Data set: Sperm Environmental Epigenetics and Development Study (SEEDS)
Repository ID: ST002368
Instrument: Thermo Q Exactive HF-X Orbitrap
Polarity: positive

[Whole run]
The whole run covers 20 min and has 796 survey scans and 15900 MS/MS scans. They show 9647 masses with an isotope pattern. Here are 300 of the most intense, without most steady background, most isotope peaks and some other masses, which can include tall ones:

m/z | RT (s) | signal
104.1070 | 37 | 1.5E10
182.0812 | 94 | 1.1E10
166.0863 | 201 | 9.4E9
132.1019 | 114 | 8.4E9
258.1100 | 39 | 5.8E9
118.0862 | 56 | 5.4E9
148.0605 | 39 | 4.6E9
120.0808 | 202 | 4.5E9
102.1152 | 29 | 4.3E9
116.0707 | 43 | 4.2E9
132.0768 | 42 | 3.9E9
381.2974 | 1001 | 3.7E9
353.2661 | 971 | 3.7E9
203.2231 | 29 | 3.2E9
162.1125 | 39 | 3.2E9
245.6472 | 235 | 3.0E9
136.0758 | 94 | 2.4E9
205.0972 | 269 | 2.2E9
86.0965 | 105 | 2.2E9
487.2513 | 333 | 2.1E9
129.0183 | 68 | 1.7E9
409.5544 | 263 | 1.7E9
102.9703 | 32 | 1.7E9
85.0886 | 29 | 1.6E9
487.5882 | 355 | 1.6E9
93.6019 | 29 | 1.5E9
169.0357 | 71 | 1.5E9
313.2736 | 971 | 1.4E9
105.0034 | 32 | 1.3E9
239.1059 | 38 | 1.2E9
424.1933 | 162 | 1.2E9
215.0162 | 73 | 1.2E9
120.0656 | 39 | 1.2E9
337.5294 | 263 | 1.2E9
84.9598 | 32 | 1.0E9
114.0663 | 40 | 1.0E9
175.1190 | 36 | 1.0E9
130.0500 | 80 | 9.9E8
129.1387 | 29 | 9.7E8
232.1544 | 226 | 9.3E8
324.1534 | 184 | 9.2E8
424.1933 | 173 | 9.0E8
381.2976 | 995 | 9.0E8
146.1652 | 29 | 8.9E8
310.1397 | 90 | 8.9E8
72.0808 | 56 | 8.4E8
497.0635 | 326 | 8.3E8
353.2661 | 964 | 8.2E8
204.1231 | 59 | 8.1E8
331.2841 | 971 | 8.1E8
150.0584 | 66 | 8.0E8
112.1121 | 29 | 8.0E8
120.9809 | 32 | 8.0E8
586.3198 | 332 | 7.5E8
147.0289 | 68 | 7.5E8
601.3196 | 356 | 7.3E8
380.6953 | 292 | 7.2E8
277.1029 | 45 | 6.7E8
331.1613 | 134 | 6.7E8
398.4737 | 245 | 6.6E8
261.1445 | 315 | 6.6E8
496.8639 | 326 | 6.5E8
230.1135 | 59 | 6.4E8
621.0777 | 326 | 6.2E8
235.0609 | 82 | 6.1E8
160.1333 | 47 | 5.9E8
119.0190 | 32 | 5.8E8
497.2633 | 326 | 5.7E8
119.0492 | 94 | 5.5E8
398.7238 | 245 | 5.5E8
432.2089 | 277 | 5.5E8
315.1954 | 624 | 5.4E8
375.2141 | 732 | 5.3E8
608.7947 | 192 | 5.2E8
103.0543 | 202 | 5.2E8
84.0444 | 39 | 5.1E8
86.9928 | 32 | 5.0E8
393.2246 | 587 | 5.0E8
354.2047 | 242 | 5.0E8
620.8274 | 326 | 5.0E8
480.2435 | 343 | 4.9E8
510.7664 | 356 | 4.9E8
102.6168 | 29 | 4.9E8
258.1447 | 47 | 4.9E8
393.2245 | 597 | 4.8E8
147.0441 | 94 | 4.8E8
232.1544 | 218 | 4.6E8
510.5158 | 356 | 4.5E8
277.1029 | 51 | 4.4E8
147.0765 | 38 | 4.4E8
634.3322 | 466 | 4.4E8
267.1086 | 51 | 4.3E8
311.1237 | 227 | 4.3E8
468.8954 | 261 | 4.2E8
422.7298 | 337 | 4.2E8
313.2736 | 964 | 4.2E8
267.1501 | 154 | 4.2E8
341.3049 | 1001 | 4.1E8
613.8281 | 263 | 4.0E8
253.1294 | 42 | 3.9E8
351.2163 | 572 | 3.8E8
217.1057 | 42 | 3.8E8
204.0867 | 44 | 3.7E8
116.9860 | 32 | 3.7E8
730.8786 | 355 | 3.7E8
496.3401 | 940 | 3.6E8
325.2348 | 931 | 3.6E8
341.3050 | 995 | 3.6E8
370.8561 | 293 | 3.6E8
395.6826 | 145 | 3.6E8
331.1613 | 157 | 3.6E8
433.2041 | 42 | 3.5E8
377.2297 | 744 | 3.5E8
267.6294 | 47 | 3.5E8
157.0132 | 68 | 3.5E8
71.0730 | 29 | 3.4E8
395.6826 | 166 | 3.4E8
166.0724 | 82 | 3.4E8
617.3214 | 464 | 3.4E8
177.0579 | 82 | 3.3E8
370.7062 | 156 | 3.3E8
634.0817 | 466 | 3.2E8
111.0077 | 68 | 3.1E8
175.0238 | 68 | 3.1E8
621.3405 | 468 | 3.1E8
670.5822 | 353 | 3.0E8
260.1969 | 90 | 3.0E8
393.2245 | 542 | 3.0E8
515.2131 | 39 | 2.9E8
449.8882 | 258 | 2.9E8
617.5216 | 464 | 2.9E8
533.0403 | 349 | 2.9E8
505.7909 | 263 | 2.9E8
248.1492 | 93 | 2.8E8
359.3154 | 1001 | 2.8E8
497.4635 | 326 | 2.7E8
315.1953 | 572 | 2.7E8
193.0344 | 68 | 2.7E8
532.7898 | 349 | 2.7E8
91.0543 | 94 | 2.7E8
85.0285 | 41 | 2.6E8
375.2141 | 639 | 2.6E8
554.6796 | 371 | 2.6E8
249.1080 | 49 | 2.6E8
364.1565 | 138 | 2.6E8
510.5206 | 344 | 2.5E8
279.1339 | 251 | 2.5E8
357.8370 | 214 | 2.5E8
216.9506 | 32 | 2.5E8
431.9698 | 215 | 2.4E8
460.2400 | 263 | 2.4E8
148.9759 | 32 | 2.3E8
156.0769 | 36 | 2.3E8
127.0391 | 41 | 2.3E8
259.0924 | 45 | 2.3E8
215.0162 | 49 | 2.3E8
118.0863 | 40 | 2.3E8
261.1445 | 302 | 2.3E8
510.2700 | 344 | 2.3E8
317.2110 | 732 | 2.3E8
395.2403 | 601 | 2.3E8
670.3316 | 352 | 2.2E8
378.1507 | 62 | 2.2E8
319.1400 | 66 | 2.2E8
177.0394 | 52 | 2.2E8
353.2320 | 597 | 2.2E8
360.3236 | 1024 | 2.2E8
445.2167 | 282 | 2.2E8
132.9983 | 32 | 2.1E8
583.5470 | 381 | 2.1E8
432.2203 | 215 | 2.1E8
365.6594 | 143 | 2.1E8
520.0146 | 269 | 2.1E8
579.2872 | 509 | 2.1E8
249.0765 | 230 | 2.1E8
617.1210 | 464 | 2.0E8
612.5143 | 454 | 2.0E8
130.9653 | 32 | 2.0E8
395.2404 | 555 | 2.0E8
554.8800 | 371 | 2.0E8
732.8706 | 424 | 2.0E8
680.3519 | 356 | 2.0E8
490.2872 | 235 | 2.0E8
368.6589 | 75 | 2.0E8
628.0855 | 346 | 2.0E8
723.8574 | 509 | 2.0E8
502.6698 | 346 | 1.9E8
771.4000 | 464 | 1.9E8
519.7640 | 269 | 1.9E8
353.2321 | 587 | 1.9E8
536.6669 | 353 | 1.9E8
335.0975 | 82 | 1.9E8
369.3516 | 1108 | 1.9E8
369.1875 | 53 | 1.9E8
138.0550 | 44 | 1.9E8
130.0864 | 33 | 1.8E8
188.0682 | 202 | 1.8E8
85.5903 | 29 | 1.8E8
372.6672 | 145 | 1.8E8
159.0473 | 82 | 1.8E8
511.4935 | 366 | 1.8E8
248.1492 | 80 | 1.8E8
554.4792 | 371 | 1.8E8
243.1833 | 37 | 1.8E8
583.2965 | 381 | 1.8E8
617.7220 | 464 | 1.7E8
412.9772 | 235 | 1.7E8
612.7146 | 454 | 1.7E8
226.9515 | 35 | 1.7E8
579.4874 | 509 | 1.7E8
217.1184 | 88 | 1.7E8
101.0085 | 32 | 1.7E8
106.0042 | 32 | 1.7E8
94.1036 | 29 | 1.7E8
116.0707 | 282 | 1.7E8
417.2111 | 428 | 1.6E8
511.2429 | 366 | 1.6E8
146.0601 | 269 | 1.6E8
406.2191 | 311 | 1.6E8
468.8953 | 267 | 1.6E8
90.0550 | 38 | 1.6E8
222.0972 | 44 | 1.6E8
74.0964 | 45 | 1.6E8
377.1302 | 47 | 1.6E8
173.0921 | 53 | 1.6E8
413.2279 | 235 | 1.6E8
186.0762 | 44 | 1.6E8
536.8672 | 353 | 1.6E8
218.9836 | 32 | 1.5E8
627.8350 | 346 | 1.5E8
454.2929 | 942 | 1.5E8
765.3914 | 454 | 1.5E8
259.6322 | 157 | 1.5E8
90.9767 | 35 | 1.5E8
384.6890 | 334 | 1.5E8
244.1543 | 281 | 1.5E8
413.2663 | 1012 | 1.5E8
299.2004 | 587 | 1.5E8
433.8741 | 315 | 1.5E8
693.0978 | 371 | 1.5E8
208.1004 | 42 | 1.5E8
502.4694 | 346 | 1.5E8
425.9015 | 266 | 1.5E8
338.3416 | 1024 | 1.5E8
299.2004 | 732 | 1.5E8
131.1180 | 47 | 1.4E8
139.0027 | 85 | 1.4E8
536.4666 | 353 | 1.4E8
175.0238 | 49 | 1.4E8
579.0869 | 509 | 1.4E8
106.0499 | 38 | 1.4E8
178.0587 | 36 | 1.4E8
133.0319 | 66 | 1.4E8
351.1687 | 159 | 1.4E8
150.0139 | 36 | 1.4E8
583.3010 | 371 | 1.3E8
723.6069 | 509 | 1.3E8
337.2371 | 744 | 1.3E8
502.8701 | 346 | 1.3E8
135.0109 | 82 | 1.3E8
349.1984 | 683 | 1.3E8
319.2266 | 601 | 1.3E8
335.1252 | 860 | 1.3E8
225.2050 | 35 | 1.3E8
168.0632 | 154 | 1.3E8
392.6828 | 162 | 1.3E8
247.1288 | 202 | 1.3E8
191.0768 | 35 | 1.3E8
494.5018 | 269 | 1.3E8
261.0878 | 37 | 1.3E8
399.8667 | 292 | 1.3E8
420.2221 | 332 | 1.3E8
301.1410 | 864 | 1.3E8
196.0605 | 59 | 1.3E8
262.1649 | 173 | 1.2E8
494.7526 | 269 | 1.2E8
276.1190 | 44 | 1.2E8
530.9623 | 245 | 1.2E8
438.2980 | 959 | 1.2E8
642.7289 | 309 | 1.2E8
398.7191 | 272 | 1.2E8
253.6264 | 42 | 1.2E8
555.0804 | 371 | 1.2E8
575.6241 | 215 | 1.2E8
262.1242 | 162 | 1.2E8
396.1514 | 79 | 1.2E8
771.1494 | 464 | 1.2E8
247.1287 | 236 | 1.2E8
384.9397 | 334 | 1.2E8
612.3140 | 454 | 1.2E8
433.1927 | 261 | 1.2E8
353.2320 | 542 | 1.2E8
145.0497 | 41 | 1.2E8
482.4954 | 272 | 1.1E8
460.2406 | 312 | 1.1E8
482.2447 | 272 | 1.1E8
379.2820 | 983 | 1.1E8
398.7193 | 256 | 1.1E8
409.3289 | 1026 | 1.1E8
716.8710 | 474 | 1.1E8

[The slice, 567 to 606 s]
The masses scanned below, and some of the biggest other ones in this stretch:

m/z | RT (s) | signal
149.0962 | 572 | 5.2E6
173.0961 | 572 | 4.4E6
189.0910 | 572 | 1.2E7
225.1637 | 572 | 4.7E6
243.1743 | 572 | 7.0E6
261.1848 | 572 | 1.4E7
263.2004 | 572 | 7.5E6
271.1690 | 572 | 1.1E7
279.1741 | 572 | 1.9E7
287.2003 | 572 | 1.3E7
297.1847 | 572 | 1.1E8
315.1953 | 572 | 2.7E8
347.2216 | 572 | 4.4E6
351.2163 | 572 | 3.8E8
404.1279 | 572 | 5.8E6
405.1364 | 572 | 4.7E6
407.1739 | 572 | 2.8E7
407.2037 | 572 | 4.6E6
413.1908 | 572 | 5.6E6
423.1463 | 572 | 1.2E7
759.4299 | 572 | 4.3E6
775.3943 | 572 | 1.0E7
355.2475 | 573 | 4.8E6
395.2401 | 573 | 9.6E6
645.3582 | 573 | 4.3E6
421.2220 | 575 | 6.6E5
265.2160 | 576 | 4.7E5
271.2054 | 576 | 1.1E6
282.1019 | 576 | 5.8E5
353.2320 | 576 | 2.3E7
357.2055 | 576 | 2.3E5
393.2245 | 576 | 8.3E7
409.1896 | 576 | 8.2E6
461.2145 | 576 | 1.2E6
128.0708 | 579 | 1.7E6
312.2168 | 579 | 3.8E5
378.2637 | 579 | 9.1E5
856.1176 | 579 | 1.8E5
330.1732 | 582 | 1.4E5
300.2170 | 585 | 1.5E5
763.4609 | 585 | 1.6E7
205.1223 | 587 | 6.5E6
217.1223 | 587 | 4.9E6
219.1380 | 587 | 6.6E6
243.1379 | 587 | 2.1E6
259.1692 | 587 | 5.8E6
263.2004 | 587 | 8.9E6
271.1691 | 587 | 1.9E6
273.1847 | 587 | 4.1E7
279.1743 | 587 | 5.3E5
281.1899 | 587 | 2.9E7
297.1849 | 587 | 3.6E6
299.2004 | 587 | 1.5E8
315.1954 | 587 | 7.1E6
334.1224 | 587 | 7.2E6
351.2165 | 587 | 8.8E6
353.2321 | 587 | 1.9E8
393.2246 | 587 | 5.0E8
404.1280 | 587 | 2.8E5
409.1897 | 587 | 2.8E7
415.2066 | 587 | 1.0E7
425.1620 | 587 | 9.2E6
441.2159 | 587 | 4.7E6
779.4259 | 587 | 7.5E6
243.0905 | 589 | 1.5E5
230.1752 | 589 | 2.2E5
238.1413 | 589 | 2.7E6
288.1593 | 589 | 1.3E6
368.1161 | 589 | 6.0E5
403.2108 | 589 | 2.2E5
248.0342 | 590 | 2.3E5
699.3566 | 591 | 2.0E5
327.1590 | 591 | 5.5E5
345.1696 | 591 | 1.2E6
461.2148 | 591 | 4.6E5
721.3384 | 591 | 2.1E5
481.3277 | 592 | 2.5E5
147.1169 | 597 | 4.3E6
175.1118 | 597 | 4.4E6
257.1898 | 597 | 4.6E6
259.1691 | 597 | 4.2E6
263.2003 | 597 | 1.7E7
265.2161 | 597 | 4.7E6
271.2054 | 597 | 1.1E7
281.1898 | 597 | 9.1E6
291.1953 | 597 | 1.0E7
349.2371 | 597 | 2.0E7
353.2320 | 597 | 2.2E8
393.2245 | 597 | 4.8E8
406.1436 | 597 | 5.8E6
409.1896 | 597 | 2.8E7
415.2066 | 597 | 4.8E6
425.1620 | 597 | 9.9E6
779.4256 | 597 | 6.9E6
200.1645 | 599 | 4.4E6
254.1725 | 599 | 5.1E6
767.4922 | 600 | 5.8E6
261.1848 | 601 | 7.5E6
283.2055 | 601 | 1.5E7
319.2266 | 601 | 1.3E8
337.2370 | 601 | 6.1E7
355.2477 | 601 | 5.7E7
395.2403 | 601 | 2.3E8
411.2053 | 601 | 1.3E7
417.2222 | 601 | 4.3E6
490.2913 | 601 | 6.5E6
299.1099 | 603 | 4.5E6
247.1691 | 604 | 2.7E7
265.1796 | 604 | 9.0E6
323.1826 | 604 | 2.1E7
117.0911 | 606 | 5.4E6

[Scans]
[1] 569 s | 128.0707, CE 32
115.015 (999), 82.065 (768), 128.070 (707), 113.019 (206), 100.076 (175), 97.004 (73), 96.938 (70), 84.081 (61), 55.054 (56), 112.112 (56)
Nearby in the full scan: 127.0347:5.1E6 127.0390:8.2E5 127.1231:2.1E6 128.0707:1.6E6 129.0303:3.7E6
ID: Ion formula C6H10NO2+; adduct and structure open.

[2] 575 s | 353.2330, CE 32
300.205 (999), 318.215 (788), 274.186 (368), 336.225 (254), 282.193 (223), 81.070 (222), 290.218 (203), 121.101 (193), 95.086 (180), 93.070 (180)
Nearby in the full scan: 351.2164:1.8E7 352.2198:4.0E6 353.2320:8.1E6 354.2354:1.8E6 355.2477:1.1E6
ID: Ion formula C20H33O5+; adduct and structure open. This scan alone may not settle the call. Much of the strong signal is not assigned to this ion.

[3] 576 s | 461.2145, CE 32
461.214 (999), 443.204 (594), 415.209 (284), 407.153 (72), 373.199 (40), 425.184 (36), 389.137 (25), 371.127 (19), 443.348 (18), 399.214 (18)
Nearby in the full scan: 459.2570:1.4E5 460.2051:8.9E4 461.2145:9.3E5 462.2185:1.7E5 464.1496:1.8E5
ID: Likely formula C23H34O8 ([M+Na]+, ion C23H34NaO8+).
Assigned peaks:
461.214 C23H34NaO8+ (precursor)
443.204 C23H32NaO7+ (loss of H2O)
415.209 C22H32NaO6+ (loss of CH2O2)
373.199 C20H30NaO5+ (loss of C3H4O3)

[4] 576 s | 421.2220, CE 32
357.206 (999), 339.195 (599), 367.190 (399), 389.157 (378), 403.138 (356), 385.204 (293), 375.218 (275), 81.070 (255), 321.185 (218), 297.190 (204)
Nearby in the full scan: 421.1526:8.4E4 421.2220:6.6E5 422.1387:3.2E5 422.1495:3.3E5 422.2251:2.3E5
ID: Tentative composition C23H33O7+.
Assigned peaks:
375.218 C22H31O5+ (loss of CH2O2)
367.190 C23H27O4+ (loss of 3 H2O)
357.206 C22H29O4+ (loss of CH2O2 + H2O)
339.195 C22H27O3+
321.185 C22H25O2+
81.070 C6H9+

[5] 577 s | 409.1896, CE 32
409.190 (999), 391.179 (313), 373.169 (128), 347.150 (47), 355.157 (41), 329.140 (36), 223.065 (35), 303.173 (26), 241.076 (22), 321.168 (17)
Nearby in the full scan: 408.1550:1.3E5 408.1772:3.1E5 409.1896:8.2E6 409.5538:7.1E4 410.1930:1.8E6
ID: Likely metal adduct ion.

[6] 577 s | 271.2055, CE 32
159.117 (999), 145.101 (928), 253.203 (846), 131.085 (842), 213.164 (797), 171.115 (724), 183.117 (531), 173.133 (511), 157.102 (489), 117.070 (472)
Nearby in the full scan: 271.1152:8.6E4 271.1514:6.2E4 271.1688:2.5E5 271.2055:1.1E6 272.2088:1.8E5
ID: By mass alone: 173.133 C13H17+, 159.117 C12H15+, 157.102 C12H13+, 145.101 C11H13+, 131.085 C10H11+, 117.070 C9H9+. No formula scored well. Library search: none.

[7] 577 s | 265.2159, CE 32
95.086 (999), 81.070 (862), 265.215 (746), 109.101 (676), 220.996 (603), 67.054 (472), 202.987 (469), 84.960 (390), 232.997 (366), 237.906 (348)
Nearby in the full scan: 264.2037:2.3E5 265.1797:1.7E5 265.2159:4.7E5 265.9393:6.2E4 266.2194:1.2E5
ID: A weak lead: FA 17:3, C17H28O2, [M+H]+.

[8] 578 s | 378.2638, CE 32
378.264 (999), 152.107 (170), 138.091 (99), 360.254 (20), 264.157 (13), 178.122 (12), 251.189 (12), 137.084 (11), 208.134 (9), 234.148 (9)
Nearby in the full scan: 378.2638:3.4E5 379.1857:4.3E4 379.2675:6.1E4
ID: Ion formula C22H36NO4+; adduct and structure open.
Assigned peaks:
378.264 C22H36NO4+ (precursor)
360.254 C22H34NO3+ (loss of H2O)
234.148 C14H20NO2+ (loss of C8H16O2)
208.134 C12H18NO2+ (loss of C10H18O2)
178.122 C11H16NO+
152.107 C9H14NO+
138.091 C8H12NO+

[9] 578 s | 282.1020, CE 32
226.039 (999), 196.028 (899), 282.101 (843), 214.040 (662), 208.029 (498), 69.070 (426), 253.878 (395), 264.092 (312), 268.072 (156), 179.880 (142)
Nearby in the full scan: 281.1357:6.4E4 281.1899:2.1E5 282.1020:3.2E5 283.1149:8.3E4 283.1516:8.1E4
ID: Mass differences fit H2O to 264.092, C4H8 to 226.039, C5H8 to 214.040. By mass alone: 69.070 C5H9+. No formula scored well. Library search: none.

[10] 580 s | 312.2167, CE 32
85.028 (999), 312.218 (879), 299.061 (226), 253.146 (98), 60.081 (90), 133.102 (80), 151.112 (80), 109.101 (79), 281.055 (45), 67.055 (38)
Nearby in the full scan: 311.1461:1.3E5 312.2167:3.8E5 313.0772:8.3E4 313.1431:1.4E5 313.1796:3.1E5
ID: Ion formula C17H30NO4+; adduct and structure open. Class: Fatty Acyls.
Assigned peaks:
312.218 C17H30NO4+ (precursor)
151.112 C10H15O+ (loss of C7H15NO3)
133.102 C10H13+ (loss of C7H17NO4)
109.101 C8H13+
85.028 C4H5O2+
60.081 C3H10N+

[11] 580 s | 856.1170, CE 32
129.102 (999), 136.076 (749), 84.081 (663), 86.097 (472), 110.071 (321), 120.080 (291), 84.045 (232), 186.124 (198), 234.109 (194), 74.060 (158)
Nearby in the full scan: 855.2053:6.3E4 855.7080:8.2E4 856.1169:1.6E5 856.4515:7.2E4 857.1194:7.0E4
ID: By mass alone: 136.076 C8H10NO+, 129.102 C6H13N2O+, 110.071 C5H8N3+, 86.097 C5H12N+, 84.081 C5H10N+, 84.045 C4H6NO+, 74.060 C3H8NO+. Commonly read as 136.076 (tyrosine immonium), 110.071 (histidine immonium), 86.097 (leucine or isoleucine immonium), though other structures fit. No formula scored well. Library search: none. The spectrum may be mixed.

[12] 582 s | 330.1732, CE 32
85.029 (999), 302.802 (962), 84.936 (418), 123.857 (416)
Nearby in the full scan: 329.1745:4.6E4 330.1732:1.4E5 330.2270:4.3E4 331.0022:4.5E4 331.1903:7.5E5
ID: Tentative composition C16H28NO4S+.

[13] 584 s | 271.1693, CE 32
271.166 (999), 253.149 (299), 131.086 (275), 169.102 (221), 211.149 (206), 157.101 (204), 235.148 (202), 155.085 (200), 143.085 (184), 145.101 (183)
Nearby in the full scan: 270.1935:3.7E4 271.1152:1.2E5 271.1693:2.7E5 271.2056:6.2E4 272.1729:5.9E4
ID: Mass differences fit 2 H2O to 235.148, C2H4O2 to 211.149. By mass alone: 155.085 C12H11+, 145.101 C11H13+, 143.085 C11H11+, 131.086 C10H11+. No formula scored well. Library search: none.

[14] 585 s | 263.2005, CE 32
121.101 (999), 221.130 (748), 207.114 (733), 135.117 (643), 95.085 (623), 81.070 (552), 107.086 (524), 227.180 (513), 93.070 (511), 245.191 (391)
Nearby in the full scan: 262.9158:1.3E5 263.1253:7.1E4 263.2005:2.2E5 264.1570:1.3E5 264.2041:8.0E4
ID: A weak lead: FA 17:3;O, C17H28O3, [M+H-H2O]+. The spectrum may be mixed.
Assigned peaks:
227.180 C17H23+ (loss of 2 H2O)
135.117 C10H15+ (loss of C7H12O2)
121.101 C9H13+ (loss of C8H14O2)
107.086 C8H11+ (loss of C9H16O2)
95.085 C7H11+ (loss of C10H16O2)
93.070 C7H9+ (loss of C10H18O2)
81.070 C6H9+ (loss of C11H18O2)

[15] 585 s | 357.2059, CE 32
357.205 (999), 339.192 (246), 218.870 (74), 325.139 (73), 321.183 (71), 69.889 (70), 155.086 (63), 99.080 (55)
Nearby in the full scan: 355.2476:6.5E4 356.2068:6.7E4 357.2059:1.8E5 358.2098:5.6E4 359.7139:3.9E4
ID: Appears at about the same time as scan 4, which has this ion among its fragments, so it may be a piece formed before the scan. Going by this scan only: Tentative composition C22H29O4+. This scan alone may not settle the call.

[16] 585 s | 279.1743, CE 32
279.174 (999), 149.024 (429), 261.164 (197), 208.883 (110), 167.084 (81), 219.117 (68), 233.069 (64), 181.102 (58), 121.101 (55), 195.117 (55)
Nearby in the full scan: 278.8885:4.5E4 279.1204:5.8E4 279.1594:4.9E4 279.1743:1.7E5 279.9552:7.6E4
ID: Ion formula C20H23O+; adduct and structure open. This scan alone may not settle the call. The spectrum may be mixed.

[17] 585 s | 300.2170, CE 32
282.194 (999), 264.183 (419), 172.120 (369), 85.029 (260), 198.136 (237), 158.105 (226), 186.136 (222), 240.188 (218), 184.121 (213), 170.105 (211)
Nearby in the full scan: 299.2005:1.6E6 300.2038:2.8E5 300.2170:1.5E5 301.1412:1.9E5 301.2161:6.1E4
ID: Ion formula C16H30NO4+; adduct and structure open. The spectrum may be mixed.

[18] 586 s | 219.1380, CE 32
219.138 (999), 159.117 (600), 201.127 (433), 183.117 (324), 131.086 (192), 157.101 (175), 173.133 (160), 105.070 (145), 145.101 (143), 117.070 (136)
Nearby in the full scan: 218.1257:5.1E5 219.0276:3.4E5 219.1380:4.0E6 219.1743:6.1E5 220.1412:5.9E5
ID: Ion formula C14H19O2+; adduct and structure open.
Assigned peaks:
219.138 C14H19O2+ (precursor)
201.127 C14H17O+ (loss of H2O)
183.117 C14H15+ (loss of 2 H2O)
173.133 C13H17+ (loss of CH2O2)
159.117 C12H15+ (loss of C2H4O2)
157.101 C12H13+ (loss of C2H6O2)
145.101 C11H13+ (loss of C3H6O2)
131.086 C10H11+ (loss of C4H8O2)
117.070 C9H9+ (loss of C5H10O2)
105.070 C8H9+ (loss of C6H10O2)

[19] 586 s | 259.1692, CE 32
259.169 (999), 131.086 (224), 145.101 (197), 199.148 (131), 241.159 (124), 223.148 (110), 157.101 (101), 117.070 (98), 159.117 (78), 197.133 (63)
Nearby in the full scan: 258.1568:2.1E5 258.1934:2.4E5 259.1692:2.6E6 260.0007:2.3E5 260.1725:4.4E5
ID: Ion formula C17H23O2+; adduct and structure open.
Assigned peaks:
259.169 C17H23O2+ (precursor)
241.159 C17H21O+ (loss of H2O)
223.148 C17H19+ (loss of 2 H2O)
199.148 C15H19+ (loss of C2H4O2)
197.133 C15H17+ (loss of C2H6O2)
159.117 C12H15+ (loss of C5H8O2)
157.101 C12H13+ (loss of C5H10O2)
145.101 C11H13+ (loss of C6H10O2)
131.086 C10H11+ (loss of C7H12O2)
117.070 C9H9+ (loss of C8H14O2)

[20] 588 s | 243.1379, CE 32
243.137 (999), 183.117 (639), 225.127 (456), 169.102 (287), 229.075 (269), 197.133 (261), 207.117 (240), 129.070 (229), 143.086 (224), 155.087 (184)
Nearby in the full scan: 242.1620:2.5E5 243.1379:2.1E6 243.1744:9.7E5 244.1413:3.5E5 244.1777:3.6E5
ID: Ion formula C16H19O2+; adduct and structure open.
Assigned peaks:
243.137 C16H19O2+ (precursor)
225.127 C16H17O+ (loss of H2O)
207.117 C16H15+ (loss of 2 H2O)
197.133 C15H17+ (loss of CH2O2)
183.117 C14H15+ (loss of C2H4O2)
169.102 C13H13+ (loss of C3H6O2)
155.087 C12H11+ (loss of C4H8O2)
143.086 C11H11+ (loss of C5H8O2)
129.070 C10H9+ (loss of C6H10O2)

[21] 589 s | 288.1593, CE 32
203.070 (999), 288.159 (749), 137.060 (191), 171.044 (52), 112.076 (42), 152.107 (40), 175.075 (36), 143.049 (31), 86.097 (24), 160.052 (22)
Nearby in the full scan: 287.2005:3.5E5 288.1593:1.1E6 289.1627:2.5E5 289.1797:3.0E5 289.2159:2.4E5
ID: Ion formula C17H22NO3+; adduct and structure open. Class: Phenols.
Assigned peaks:
288.159 C17H22NO3+ (precursor)
203.070 C12H11O3+ (loss of C5H11N)
171.044 C11H7O2+ (loss of C6H15NO)
152.107 C9H14NO+ (loss of C8H8O2)
137.060 C8H9O2+ (loss of C9H13NO)
112.076 C6H10NO+ (loss of C11H12O2)

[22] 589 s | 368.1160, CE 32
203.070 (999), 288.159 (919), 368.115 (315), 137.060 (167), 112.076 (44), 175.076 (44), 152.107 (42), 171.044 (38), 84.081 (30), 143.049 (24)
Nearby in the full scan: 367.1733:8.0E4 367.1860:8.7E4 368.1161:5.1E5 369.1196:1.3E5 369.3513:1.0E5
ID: Likely formula C17H21NO6S ([M+H]+, ion C17H22NO6S+).
Chance of each structure for C17H21NO6S [M+H]+:
COc1cc(C=CC=CC(=O)N2CCCCC2)ccc1OS(=O)(=O)O (in silico): 21%
none of these: 79%
Assigned peaks:
368.115 C17H22NO6S+ (precursor)
288.159 C17H22NO3+ (loss of SO3)
203.070 C12H11O3+ (loss of C5H11NO3S)
175.076 C11H11O2+ (loss of C6H11NO4S)
152.107 C9H14NO+
137.060 C8H9O2+
112.076 C6H10NO+

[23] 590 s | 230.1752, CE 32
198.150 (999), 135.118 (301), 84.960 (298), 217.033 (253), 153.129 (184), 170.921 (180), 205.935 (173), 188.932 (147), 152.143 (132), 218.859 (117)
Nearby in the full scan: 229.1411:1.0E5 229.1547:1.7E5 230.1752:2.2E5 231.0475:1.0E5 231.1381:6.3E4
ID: Ion formula C12H24NO3+; adduct and structure open.

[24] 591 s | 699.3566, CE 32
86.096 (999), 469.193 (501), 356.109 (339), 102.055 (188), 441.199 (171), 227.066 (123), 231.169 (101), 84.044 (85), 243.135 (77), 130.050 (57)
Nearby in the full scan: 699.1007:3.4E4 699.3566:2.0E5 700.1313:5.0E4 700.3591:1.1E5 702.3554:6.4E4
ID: Tentative composition C31H51N6O12+.
Assigned peaks:
469.193 C20H29N4O9+
441.199 C19H29N4O8+
356.109 C14H18N3O8+
227.066 C9H11N2O5+
130.050 C5H8NO3+
102.055 C4H8NO2+
86.096 C5H12N+
84.044 C4H6NO+

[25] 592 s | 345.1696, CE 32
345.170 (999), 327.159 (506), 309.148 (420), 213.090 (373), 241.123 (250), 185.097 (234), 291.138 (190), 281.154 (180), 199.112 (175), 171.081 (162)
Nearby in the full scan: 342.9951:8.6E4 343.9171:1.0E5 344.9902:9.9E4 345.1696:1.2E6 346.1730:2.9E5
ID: Ion formula C20H25O5+; adduct and structure open.
Assigned peaks:
345.170 C20H25O5+ (precursor)
327.159 C20H23O4+ (loss of H2O)
309.148 C20H21O3+ (loss of 2 H2O)
291.138 C20H19O2+ (loss of 3 H2O)
281.154 C19H21O2+ (loss of CH2O2 + H2O)
241.123 C16H17O2+ (loss of C4H8O3)
199.112 C14H15O+ (loss of C6H10O4)
185.097 C13H13O+ (loss of C7H12O4)
171.081 C12H11O+ (loss of C8H14O4)

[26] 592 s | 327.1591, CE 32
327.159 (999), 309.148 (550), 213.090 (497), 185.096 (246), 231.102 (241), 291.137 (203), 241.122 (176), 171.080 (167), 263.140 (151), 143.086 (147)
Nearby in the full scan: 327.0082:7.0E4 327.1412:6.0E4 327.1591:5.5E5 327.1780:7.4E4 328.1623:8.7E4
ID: Appears at about the same time as scan 25, which has this ion among its fragments, so it may be a piece broken off in the ion source. Without that clue: Ion formula C20H23O4+; adduct and structure open.
Assigned peaks:
327.159 C20H23O4+ (precursor)
309.148 C20H21O3+ (loss of H2O)
241.122 C16H17O2+ (loss of C4H6O2)
231.102 C14H15O3+ (loss of C6H8O)
213.090 C14H13O2+ (loss of C6H10O2)
185.096 C13H13O+ (loss of C7H10O3)
171.080 C12H11O+ (loss of C8H12O3)
143.086 C11H11+ (loss of C9H12O4)

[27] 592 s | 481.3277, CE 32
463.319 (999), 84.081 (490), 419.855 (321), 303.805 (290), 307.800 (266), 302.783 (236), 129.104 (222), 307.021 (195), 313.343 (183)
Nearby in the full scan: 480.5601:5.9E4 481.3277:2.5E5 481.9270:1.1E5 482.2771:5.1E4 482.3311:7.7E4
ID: Ion formula C26H45N2O6+; adduct and structure open. This scan alone may not settle the call.

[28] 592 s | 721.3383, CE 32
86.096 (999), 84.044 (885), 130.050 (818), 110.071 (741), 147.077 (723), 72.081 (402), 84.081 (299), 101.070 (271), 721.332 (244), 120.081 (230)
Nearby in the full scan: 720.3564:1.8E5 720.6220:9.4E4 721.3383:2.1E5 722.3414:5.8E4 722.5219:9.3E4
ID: By mass alone: 147.077 C5H11N2O3+, 130.050 C5H8NO3+, 120.081 C8H10N+, 110.071 C5H8N3+, 101.070 C4H9N2O+, 86.096 C5H12N+, 84.081 C5H10N+, 84.044 C4H6NO+, 72.081 C4H10N+. Commonly read as 120.081 (phenylalanine immonium), 110.071 (histidine immonium), 86.096 (leucine or isoleucine immonium), though other structures fit. No formula scored well. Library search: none.

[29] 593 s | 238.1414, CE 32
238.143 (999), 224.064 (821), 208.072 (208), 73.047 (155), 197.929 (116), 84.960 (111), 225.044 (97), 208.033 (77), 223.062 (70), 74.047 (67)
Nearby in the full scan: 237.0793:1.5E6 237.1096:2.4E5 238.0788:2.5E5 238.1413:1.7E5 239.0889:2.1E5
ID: Ion formula C11H21NNaO3+; adduct and structure open. Another ion of the same compound would help confirm this. The spectrum may be mixed.

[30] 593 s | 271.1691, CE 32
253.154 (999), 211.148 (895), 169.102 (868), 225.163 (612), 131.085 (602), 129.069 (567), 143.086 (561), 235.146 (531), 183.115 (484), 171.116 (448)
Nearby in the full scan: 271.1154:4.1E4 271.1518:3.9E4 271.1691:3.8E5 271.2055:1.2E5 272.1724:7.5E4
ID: Mass differences fit CH2O2 to 225.163, C2H4O2 to 211.148. By mass alone: 169.102 C13H13+, 143.086 C11H11+, 131.085 C10H11+. No formula scored well. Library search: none.

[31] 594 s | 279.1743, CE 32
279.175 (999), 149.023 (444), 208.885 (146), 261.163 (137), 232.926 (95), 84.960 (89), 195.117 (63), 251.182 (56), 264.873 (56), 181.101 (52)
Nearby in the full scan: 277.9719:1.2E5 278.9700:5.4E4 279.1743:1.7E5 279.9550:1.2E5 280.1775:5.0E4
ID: Ion formula C20H23O+; adduct and structure open. This scan alone may not settle the call.

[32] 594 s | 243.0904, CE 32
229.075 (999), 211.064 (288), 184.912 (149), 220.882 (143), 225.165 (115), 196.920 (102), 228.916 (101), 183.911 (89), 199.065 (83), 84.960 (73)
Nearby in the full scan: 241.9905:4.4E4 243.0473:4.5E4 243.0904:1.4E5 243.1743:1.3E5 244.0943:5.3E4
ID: No formula scored well. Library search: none. The spectrum may be mixed.

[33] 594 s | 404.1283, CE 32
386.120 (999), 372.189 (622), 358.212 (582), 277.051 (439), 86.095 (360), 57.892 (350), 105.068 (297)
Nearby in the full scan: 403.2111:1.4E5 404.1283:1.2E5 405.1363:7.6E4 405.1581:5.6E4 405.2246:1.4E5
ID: Reads as iron adduct ion (FeC17H31NO4Cl+). This scan alone may not settle the call.

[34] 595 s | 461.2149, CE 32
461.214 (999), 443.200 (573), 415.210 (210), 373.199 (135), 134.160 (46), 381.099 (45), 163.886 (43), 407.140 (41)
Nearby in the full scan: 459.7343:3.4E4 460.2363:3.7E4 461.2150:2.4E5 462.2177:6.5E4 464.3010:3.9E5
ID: Tentative composition C23H34NaO8+. This scan alone may not settle the call.

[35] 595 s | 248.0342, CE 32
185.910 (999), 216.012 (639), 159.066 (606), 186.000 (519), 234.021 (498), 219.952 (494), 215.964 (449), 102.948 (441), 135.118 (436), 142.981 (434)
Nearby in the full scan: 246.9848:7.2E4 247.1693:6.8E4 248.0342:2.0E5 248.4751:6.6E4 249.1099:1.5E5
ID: Likely inorganic or metal-containing ion. This scan alone may not settle the call.

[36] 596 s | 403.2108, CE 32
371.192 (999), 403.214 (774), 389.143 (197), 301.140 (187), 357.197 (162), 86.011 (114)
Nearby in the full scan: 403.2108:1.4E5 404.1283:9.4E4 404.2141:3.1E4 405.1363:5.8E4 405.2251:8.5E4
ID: Ion formula C23H31O6+; adduct and structure open. This scan alone may not settle the call. Much of the strong signal is not assigned to this ion.

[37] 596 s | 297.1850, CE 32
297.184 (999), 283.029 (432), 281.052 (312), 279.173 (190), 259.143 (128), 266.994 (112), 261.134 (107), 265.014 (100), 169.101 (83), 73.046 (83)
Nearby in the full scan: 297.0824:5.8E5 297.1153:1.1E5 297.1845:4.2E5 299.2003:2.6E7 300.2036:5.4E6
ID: Tentative composition C20H25O2+. The spectrum may be mixed.

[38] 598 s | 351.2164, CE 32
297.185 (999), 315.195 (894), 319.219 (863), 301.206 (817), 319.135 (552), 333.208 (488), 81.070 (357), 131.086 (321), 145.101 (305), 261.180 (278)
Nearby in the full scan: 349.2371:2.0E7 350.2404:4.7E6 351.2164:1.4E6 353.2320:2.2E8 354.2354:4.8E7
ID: Ion formula C20H31O5+; adduct and structure open. This scan alone may not settle the call.

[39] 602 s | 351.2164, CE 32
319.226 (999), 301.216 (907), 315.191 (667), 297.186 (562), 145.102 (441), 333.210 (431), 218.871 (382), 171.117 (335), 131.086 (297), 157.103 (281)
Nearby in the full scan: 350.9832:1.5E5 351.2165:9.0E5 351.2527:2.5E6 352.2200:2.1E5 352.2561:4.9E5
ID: Ion formula C20H31O5+; adduct and structure open. The spectrum may be mixed.

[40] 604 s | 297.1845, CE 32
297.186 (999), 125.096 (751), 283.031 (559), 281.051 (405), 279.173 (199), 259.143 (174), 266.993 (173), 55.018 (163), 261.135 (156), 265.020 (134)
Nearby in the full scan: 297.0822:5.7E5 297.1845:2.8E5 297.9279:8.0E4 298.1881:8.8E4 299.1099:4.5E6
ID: Appears at about the same time as scan 38, which has this ion among its fragments, so it may be a piece broken off in the ion source. From this scan alone: Ion formula C20H25O2+; adduct and structure open. This scan alone may not settle the call. The spectrum may be mixed.

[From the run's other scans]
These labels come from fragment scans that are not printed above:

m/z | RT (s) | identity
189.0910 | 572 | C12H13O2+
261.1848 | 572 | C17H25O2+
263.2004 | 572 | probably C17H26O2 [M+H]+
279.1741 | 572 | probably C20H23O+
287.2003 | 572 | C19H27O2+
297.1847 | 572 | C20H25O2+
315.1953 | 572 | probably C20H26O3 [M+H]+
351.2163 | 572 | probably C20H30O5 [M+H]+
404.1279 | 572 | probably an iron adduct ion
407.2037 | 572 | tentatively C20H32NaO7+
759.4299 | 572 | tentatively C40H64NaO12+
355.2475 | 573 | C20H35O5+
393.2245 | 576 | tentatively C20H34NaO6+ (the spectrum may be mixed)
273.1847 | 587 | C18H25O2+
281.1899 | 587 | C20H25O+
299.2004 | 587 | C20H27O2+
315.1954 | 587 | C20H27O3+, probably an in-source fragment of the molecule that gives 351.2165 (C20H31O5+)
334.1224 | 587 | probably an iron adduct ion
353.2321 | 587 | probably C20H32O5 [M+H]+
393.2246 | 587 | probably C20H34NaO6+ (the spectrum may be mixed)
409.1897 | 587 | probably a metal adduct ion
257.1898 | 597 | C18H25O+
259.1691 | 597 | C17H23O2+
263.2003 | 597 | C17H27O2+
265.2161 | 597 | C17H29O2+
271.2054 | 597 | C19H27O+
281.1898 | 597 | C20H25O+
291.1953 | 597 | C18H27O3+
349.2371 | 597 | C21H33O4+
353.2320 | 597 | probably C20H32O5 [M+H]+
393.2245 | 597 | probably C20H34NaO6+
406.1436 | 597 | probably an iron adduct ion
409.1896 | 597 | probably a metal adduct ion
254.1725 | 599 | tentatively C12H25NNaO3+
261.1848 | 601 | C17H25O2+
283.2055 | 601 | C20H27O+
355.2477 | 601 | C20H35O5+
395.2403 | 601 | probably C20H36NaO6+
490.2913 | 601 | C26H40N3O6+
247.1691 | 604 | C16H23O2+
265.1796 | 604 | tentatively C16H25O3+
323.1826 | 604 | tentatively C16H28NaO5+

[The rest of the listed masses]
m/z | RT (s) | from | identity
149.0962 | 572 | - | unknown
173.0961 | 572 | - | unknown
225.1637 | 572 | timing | probably [M+H-2H2O]+ of the molecule that gives 261.1848 (C17H24O2)
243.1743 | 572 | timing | probably [M+H-H2O]+ of the molecule that gives 261.1848 (C17H24O2)
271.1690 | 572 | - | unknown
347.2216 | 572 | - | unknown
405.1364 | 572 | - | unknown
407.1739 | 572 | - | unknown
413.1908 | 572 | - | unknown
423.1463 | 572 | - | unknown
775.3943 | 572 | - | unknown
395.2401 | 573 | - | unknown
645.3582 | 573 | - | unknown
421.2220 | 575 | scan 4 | tentatively C23H33O7+
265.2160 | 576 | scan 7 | tentatively FA 17:3, C17H28O2 [M+H]+
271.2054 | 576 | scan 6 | unknown
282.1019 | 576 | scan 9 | unknown
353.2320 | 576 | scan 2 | probably C20H33O5+ (the spectrum may be mixed)
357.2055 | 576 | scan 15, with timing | C22H29O4+, probably an in-source fragment of the molecule that gives 421.2220 (tentatively C23H33O7+)
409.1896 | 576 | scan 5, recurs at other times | probably a metal adduct ion (perhaps background, or a peak's tail)
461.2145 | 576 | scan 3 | probably C23H34O8 [M+Na]+
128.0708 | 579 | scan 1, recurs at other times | probably C6H10NO2+ (perhaps background, or a peak's tail)
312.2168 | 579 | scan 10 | C17H30NO4+
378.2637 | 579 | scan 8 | C22H36NO4+
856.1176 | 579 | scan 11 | unknown
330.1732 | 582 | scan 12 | tentatively C16H28NO4S+
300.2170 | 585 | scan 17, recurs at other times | probably C16H30NO4+ (the spectrum may be mixed) (perhaps background, or a peak's tail)
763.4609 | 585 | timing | probably [2M+Na]+ of the molecule that gives 393.2246 (C20H34O6)
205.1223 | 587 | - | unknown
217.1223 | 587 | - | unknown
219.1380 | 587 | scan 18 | C14H19O2+
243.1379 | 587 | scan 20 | C16H19O2+
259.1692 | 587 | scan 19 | C17H23O2+
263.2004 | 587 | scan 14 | tentatively FA 17:3;O, C17H28O3 [M+H-H2O]+ (the spectrum may be mixed)
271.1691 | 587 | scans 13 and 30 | unknown
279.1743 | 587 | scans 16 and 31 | probably C20H23O+ (the spectrum may be mixed)
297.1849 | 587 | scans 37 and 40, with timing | C20H25O2+, probably an in-source fragment of the molecule that gives 351.2165 (C20H31O5+)
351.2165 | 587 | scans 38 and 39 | probably C20H31O5+
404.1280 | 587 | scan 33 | probably an iron adduct ion
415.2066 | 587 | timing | probably [M+2Na-H]+ of the molecule that gives 393.2246 (C20H34O6)
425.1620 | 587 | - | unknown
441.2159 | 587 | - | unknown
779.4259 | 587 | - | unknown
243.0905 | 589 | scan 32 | unknown
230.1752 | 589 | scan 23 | probably C12H24NO3+
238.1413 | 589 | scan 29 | probably C11H21NNaO3+ (the spectrum may be mixed)
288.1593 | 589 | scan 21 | C17H22NO3+
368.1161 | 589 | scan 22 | probably C17H21NO6S [M+H]+
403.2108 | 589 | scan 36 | probably C23H31O6+ (the spectrum may be mixed)
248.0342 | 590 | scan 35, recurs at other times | probably an inorganic or metal-containing ion (perhaps background, or a peak's tail)
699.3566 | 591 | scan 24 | tentatively C31H51N6O12+
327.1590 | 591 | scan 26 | C20H23O4+
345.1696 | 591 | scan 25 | C20H25O5+
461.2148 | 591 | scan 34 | tentatively C23H34NaO8+
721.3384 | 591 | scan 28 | unknown
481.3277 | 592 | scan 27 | probably C26H45N2O6+
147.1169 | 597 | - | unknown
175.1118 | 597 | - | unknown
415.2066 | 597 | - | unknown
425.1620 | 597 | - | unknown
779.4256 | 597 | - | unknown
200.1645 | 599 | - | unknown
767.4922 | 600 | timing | probably [2M+Na]+ of the molecule that gives 395.2403 (C20H36O6)
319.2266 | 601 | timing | probably [M+H-2H2O]+ of the molecule that gives 355.2477 (C20H34O5)
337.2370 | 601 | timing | probably [M+H-H2O]+ of the molecule that gives 355.2477 (C20H34O5)
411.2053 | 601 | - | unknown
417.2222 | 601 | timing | probably [M+2Na-H]+ of the molecule that gives 395.2403 (C20H36O6)
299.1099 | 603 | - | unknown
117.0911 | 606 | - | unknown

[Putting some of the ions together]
- At 572 s, 3 masses probably come from one molecule, C17H24O2: 261.1848 [M+H]+, 243.1743 [M+H-H2O]+ and 225.1637 [M+H-2H2O]+.
- At 587 s, 3 masses probably come from one molecule, C20H34O6: 393.2246 [M+Na]+, 415.2066 [M+2Na-H]+ and 763.4609 [2M+Na]+.
- At 601 s, 3 masses probably come from one molecule, C20H36O6: 395.2403 [M+Na]+, 417.2222 [M+2Na-H]+ and 767.4922 [2M+Na]+.
- At 601 s, 3 masses probably come from one molecule, C20H34O5: 355.2477 [M+H]+, 337.2370 [M+H-H2O]+ and 319.2266 [M+H-2H2O]+.